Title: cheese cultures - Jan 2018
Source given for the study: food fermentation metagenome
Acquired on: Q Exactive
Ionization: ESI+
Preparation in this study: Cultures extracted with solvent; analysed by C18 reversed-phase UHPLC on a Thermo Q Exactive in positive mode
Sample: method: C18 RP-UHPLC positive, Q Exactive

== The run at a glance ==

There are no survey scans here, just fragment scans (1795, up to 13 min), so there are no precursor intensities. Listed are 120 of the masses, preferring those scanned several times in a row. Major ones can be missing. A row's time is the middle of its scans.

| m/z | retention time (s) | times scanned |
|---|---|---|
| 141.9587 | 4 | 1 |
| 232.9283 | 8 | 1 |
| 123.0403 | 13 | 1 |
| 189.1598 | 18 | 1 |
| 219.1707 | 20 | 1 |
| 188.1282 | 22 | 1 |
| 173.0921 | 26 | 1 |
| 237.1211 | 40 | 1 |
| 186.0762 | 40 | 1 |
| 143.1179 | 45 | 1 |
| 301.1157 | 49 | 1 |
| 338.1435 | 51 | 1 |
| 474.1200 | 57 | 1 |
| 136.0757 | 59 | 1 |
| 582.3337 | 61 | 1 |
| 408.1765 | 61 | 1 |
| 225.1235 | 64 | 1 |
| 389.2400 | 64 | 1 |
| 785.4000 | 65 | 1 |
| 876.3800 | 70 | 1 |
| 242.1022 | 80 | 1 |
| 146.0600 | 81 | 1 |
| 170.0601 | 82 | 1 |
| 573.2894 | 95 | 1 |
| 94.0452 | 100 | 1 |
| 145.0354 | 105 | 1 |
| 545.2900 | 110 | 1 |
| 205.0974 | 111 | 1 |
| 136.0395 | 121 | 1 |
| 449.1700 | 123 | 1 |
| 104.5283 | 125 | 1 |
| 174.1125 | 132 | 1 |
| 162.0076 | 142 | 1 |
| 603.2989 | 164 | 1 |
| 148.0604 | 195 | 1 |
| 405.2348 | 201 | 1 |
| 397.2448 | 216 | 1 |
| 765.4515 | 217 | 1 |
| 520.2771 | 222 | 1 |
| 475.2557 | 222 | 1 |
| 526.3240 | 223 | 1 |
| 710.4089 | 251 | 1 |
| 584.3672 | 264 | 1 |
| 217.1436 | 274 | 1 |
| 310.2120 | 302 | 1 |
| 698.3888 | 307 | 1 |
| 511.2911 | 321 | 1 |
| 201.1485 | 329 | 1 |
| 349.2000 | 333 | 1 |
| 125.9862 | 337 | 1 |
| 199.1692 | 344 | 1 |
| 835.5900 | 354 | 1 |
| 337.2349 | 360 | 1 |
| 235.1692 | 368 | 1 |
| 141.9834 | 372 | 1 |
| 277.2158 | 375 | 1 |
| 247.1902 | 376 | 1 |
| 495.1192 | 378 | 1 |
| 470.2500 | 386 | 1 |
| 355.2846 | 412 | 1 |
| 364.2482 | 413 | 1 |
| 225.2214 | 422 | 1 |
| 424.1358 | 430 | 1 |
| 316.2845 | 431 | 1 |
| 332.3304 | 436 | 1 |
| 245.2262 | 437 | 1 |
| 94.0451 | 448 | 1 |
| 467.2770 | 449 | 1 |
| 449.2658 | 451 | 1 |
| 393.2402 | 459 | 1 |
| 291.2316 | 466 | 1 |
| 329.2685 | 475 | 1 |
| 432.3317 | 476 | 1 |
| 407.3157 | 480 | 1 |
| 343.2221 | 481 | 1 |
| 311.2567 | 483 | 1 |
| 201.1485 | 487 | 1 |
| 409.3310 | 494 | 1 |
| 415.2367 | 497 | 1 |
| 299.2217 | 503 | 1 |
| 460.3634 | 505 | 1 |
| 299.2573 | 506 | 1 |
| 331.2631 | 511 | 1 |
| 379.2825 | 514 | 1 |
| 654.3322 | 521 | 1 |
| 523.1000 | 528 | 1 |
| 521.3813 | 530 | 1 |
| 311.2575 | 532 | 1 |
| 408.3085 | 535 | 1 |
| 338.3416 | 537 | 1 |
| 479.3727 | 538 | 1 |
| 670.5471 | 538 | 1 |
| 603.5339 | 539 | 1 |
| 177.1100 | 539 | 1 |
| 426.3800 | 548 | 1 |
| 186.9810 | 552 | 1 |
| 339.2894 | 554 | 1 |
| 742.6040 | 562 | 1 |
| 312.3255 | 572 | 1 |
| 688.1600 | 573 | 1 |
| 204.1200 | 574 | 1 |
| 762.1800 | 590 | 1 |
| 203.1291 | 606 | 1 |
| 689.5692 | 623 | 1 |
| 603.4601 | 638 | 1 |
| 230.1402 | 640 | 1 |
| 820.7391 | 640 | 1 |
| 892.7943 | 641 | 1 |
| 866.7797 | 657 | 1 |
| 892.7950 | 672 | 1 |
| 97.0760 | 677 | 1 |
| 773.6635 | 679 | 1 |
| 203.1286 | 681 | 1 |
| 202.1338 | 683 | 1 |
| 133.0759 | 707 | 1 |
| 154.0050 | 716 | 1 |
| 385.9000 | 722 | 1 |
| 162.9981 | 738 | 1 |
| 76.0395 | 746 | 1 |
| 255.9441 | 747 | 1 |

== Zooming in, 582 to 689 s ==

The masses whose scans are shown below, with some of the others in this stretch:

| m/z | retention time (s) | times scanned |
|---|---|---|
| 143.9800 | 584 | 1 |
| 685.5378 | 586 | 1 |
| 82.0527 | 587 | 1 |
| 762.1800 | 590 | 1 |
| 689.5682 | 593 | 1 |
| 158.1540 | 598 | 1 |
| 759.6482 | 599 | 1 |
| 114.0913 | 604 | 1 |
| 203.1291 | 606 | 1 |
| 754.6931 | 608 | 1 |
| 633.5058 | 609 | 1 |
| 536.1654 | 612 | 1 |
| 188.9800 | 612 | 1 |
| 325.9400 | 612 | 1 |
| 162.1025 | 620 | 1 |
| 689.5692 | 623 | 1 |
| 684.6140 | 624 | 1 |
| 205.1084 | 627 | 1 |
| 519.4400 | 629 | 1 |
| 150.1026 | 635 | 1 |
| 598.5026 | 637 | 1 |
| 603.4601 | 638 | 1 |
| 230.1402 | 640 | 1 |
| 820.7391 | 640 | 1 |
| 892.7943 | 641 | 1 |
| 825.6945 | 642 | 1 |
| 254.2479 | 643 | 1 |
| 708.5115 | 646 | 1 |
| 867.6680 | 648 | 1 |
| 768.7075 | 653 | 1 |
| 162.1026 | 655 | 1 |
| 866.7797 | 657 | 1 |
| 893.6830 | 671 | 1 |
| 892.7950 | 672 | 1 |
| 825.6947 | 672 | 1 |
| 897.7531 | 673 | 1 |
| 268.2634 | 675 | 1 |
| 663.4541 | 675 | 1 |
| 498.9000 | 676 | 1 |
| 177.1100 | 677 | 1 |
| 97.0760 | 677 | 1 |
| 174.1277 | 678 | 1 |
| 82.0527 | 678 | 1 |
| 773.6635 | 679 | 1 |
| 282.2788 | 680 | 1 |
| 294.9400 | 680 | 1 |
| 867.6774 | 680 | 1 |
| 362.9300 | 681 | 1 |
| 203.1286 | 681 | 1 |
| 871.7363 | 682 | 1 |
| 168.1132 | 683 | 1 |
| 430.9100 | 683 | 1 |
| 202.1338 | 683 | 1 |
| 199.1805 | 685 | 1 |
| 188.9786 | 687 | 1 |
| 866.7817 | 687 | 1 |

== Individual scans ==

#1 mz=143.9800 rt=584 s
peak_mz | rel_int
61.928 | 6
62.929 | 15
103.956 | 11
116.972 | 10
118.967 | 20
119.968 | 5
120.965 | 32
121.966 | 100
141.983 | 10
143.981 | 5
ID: Likely inorganic or metal-containing ion.

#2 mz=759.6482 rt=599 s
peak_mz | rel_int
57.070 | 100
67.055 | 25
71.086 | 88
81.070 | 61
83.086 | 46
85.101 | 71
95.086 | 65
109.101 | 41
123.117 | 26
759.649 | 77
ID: Best ion formula, uncertain: C48H87O6+.
Peak assignments: 759.649 = C48H87O6+ (precursor); 123.117 = C9H15+; 109.101 = C8H13+; 95.086 = C7H11+; 85.101 = C6H13+; 83.086 = C6H11+; 81.070 = C6H9+; 71.086 = C5H11+; 67.055 = C5H7+; 57.070 = C4H9+

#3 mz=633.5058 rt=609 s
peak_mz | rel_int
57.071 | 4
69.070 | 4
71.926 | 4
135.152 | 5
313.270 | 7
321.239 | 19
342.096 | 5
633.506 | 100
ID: Best ion formula, uncertain: C39H69O6+. A better scan would help confirm this.

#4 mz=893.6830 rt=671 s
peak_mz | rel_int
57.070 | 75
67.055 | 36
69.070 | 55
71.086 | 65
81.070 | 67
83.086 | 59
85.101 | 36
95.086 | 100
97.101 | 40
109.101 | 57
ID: Low-mass fragments fit 109.101 C8H13+, 97.101 C7H13+, 95.086 C7H11+, 85.101 C6H13+, 83.086 C6H11+, 81.070 C6H9+, 71.086 C5H11+, 69.070 C5H9+, 67.055 C5H7+, 57.070 C4H9+.

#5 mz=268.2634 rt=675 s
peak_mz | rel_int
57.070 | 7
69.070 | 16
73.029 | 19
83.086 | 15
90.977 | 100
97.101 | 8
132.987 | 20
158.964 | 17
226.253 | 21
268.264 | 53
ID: Best ion formula, uncertain: C17H34NO+. The call may need more than this one scan. Much of the strong signal is not assigned to this ion.

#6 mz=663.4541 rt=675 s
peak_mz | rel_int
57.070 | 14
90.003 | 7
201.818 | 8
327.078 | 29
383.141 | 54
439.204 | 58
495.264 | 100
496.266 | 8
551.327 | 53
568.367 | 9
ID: Likely Tris(2,4-di-tert-butylphenyl)phosphate, CC(C)(C)c1ccc(OP(=O)(Oc2ccc(C(C)(C)C)cc2C(C)(C)C)Oc2ccc(C(C)(C)C)cc2C(C)(C)C)c(C(C)(C)C)c1 or a close isomer (C42H63O4P, [M+H]+). Class: Organic phosphoric acids and derivatives.
Peak assignments: 551.327 = C34H48O4P+; 495.264 = C30H40O4P+; 439.204 = C26H32O4P+; 383.141 = C22H24O4P+; 327.078 = C18H16O4P+; 57.070 = C4H9+
Possible structures for C42H63O4P [M+H]+ (probability): Tris(2,4-di-tert-butylphenyl)phosphate, CC(C)(C)c1ccc(OP(=O)(Oc2ccc(C(C)(C)C)cc2C(C)(C)C)Oc2ccc(C(C)(C)C)cc2C(C)(C)C)c(C(C)(C)C)c1, p=48%; tris(3,5-ditert-butylphenyl) phosphate, CC(C)(C)c1cc(OP(=O)(Oc2cc(C(C)(C)C)cc(C(C)(C)C)c2)Oc2cc(C(C)(C)C)cc(C(C)(C)C)c2)cc(C(C)(C)C)c1, p=5%; tris[2-(2,4,4-trimethylpentan-2-yl)phenyl] phosphate, CC(C)(C)CC(C)(C)c1ccccc1OP(=O)(Oc1ccccc1C(C)(C)CC(C)(C)C)Oc1ccccc1C(C)(C)CC(C)(C)C, p=5%; none of these, p=42%

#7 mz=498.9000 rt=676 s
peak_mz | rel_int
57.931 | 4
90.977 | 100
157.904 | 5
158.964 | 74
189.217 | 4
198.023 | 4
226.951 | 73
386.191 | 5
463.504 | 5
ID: Likely salt cluster ion.

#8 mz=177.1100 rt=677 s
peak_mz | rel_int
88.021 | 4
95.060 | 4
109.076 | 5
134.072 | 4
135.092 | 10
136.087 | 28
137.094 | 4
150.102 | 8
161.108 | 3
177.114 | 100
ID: Low-mass fragments fit 109.076 C6H9N2+, 95.060 C5H7N2+.

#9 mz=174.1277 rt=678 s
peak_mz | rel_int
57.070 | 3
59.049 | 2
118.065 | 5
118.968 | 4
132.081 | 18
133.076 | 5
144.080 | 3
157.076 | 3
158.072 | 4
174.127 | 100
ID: [M+H]+ of C12H15N; best candidate, uncertain: 2,2,4-Trimethyl-1,2-dihydroquinoline, CC1=CC(C)(C)Nc2ccccc21.
Peak assignments: 174.127 = C12H16N+ (precursor); 132.081 = C9H10N+; 118.065 = C8H8N+; 57.070 = C4H9+
Possible structures for C12H15N [M+H]+ (probability): 2,2,4-Trimethyl-1,2-dihydroquinoline, CC1=CC(C)(C)Nc2ccccc21, p=60%; none of these, p=40%

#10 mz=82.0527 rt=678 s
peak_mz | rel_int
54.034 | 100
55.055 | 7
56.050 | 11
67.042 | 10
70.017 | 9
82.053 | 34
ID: Low-mass fragments fit 54.034 C3H4N+.

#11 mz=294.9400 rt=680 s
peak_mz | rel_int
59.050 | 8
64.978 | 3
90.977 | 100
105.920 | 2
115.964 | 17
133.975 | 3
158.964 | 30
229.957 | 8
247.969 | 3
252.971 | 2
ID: Likely salt cluster ion.

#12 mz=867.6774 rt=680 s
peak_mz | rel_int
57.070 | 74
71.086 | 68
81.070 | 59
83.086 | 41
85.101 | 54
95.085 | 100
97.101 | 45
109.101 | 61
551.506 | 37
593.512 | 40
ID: Low-mass fragments fit 109.101 C8H13+, 97.101 C7H13+, 95.085 C7H11+, 85.101 C6H13+, 83.086 C6H11+, 81.070 C6H9+, 71.086 C5H11+, 57.070 C4H9+.

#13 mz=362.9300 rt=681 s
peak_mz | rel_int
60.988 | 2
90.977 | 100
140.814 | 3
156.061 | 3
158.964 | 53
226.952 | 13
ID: Likely salt cluster ion.

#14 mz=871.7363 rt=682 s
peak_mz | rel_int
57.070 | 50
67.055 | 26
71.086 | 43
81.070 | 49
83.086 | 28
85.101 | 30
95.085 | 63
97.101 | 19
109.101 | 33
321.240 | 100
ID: Best ion formula, uncertain: C53H100NaO7+.
Peak assignments: 321.240 = C18H34NaO3+; 109.101 = C8H13+; 97.101 = C7H13+; 95.085 = C7H11+; 85.101 = C6H13+; 83.086 = C6H11+; 81.070 = C6H9+; 71.086 = C5H11+; 67.055 = C5H7+; 57.070 = C4H9+

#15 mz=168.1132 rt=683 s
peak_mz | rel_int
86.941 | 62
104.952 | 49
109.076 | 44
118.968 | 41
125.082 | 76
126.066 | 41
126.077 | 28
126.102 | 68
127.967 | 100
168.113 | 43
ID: Ion formula C8H14N3O+; adduct and structure open. This ion alone may not settle the call.

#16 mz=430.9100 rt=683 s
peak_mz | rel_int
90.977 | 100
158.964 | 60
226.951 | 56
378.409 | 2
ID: Likely salt cluster ion.

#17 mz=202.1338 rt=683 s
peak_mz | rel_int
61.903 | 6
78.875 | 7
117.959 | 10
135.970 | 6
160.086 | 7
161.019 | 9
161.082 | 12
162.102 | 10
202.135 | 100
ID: Best ion formula, uncertain: C12H16N3+.

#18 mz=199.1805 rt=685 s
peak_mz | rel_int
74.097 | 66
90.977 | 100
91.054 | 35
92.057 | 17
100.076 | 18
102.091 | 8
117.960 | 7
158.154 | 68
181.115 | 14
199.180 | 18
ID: Best ion formula, uncertain: C11H23N2O+. Class: Organic carbonic acids and derivatives.
Peak assignments: 199.180 = C11H23N2O+ (precursor); 158.154 = C9H20NO+; 102.091 = C5H12NO+; 100.076 = C5H10NO+; 91.054 = C7H7+; 74.097 = C4H12N+

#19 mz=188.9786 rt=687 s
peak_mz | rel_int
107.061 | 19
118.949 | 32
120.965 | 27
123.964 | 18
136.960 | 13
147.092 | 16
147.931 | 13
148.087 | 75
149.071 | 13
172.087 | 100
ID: Unassigned.

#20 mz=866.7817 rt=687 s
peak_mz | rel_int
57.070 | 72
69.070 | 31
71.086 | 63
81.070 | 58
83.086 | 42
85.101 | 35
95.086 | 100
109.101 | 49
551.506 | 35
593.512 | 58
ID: Ion C53H104NO7+, likely [M+NH4]+ of C53H100O7; structure open. Class: Glycerolipids.
Peak assignments: 593.512 = C37H69O5+; 551.506 = C35H67O4+; 109.101 = C8H13+; 95.086 = C7H11+; 85.101 = C6H13+; 83.086 = C6H11+; 81.070 = C6H9+; 71.086 = C5H11+; 69.070 = C5H9+; 57.070 = C4H9+

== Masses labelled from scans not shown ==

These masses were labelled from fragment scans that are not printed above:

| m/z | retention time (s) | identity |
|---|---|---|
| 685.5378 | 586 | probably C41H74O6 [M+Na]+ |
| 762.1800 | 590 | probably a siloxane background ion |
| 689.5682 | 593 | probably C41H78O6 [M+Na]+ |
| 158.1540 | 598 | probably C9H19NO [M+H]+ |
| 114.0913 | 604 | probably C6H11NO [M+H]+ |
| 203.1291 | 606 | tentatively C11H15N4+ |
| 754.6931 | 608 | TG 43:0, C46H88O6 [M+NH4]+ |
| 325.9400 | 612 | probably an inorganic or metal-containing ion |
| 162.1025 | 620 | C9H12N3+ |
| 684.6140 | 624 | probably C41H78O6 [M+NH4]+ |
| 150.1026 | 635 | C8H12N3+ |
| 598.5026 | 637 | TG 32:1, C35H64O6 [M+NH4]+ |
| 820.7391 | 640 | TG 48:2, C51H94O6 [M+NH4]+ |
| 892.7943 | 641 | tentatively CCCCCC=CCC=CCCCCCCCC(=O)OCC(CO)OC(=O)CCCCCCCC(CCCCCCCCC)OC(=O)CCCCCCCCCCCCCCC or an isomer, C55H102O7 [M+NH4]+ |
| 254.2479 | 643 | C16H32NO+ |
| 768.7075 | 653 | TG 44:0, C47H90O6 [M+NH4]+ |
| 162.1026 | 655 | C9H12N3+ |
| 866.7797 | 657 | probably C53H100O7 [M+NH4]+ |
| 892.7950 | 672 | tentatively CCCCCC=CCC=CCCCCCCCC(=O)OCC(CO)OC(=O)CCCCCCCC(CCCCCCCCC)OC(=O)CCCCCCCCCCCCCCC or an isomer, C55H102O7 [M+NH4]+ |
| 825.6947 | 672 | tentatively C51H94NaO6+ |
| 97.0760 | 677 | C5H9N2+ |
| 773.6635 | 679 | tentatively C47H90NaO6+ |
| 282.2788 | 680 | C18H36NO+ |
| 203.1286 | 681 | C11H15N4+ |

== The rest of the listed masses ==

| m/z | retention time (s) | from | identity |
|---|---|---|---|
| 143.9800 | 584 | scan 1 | probably an inorganic or metal-containing ion |
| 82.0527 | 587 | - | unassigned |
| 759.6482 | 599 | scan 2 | tentatively C48H87O6+ |
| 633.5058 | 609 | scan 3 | tentatively C39H69O6+ |
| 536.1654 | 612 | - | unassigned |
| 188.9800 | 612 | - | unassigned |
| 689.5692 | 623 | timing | probably [M+Na]+ of the molecule that gives 684.6140 (C41H78O6) |
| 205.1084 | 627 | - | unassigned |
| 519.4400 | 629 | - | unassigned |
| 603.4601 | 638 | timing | probably [M+Na]+ of the molecule that gives 598.5026 (TG 32:1) |
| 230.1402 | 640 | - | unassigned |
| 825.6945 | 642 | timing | probably [M+Na]+ of the molecule that gives 820.7391 (TG 48:2) |
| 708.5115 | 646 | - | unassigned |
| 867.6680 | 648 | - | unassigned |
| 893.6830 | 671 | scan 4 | unassigned |
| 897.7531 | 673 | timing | probably [M+Na]+ of the molecule that gives 892.7950 (C55H102O7) |
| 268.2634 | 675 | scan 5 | tentatively C17H34NO+ (the spectrum may be mixed) |
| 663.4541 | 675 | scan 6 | likely Tris(2,4-di-tert-butylphenyl)phosphate or an isomer, C42H63O4P [M+H]+, usually a lab contaminant |
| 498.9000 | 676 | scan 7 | probably a salt cluster ion |
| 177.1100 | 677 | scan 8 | unassigned |
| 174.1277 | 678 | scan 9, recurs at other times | tentatively 2,2,4-Trimethyl-1,2-dihydroquinoline, C12H15N [M+H]+, usually a lab contaminant (perhaps background, or a peak's tail) |
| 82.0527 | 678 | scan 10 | unassigned |
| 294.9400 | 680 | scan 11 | probably a salt cluster ion |
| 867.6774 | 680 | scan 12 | unassigned |
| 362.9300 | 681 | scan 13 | probably a salt cluster ion |
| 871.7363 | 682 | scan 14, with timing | probably [M+Na]+ of the molecule that gives 866.7817 (C53H100O7) |
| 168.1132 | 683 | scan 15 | probably C8H14N3O+ |
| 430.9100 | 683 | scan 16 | probably a salt cluster ion |
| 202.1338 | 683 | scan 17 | tentatively C12H16N3+ |
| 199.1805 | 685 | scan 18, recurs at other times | tentatively C11H23N2O+ (perhaps background, or a peak's tail) |
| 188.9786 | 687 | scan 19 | unassigned |
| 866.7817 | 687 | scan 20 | probably C53H100O7 [M+NH4]+ |

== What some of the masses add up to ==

- At 624 s, 2 masses probably come from one molecule, C41H78O6: 684.6140 [M+NH4]+ and 689.5692 [M+Na]+.
- At 637 s, 2 masses probably come from one molecule, TG 32:1 (C35H64O6): 598.5026 [M+NH4]+ and 603.4601 [M+Na]+.
- At 640 s, 2 masses probably come from one molecule, TG 48:2 (C51H94O6): 820.7391 [M+NH4]+ and 825.6945 [M+Na]+.
- At 672 s, 2 masses probably come from one molecule, tentatively CCCCCC=CCC=CCCCCCCCC(=O)OCC(CO)OC(=O)CCCCCCCC(CCCCCCCCC)OC(=O)CCCCCCCCCCCCCCC or an isomer (C55H102O7): 892.7950 [M+NH4]+ and 897.7531 [M+Na]+.
- At 687 s, 2 masses probably come from one molecule, C53H100O7: 866.7817 [M+NH4]+ and 871.7363 [M+Na]+.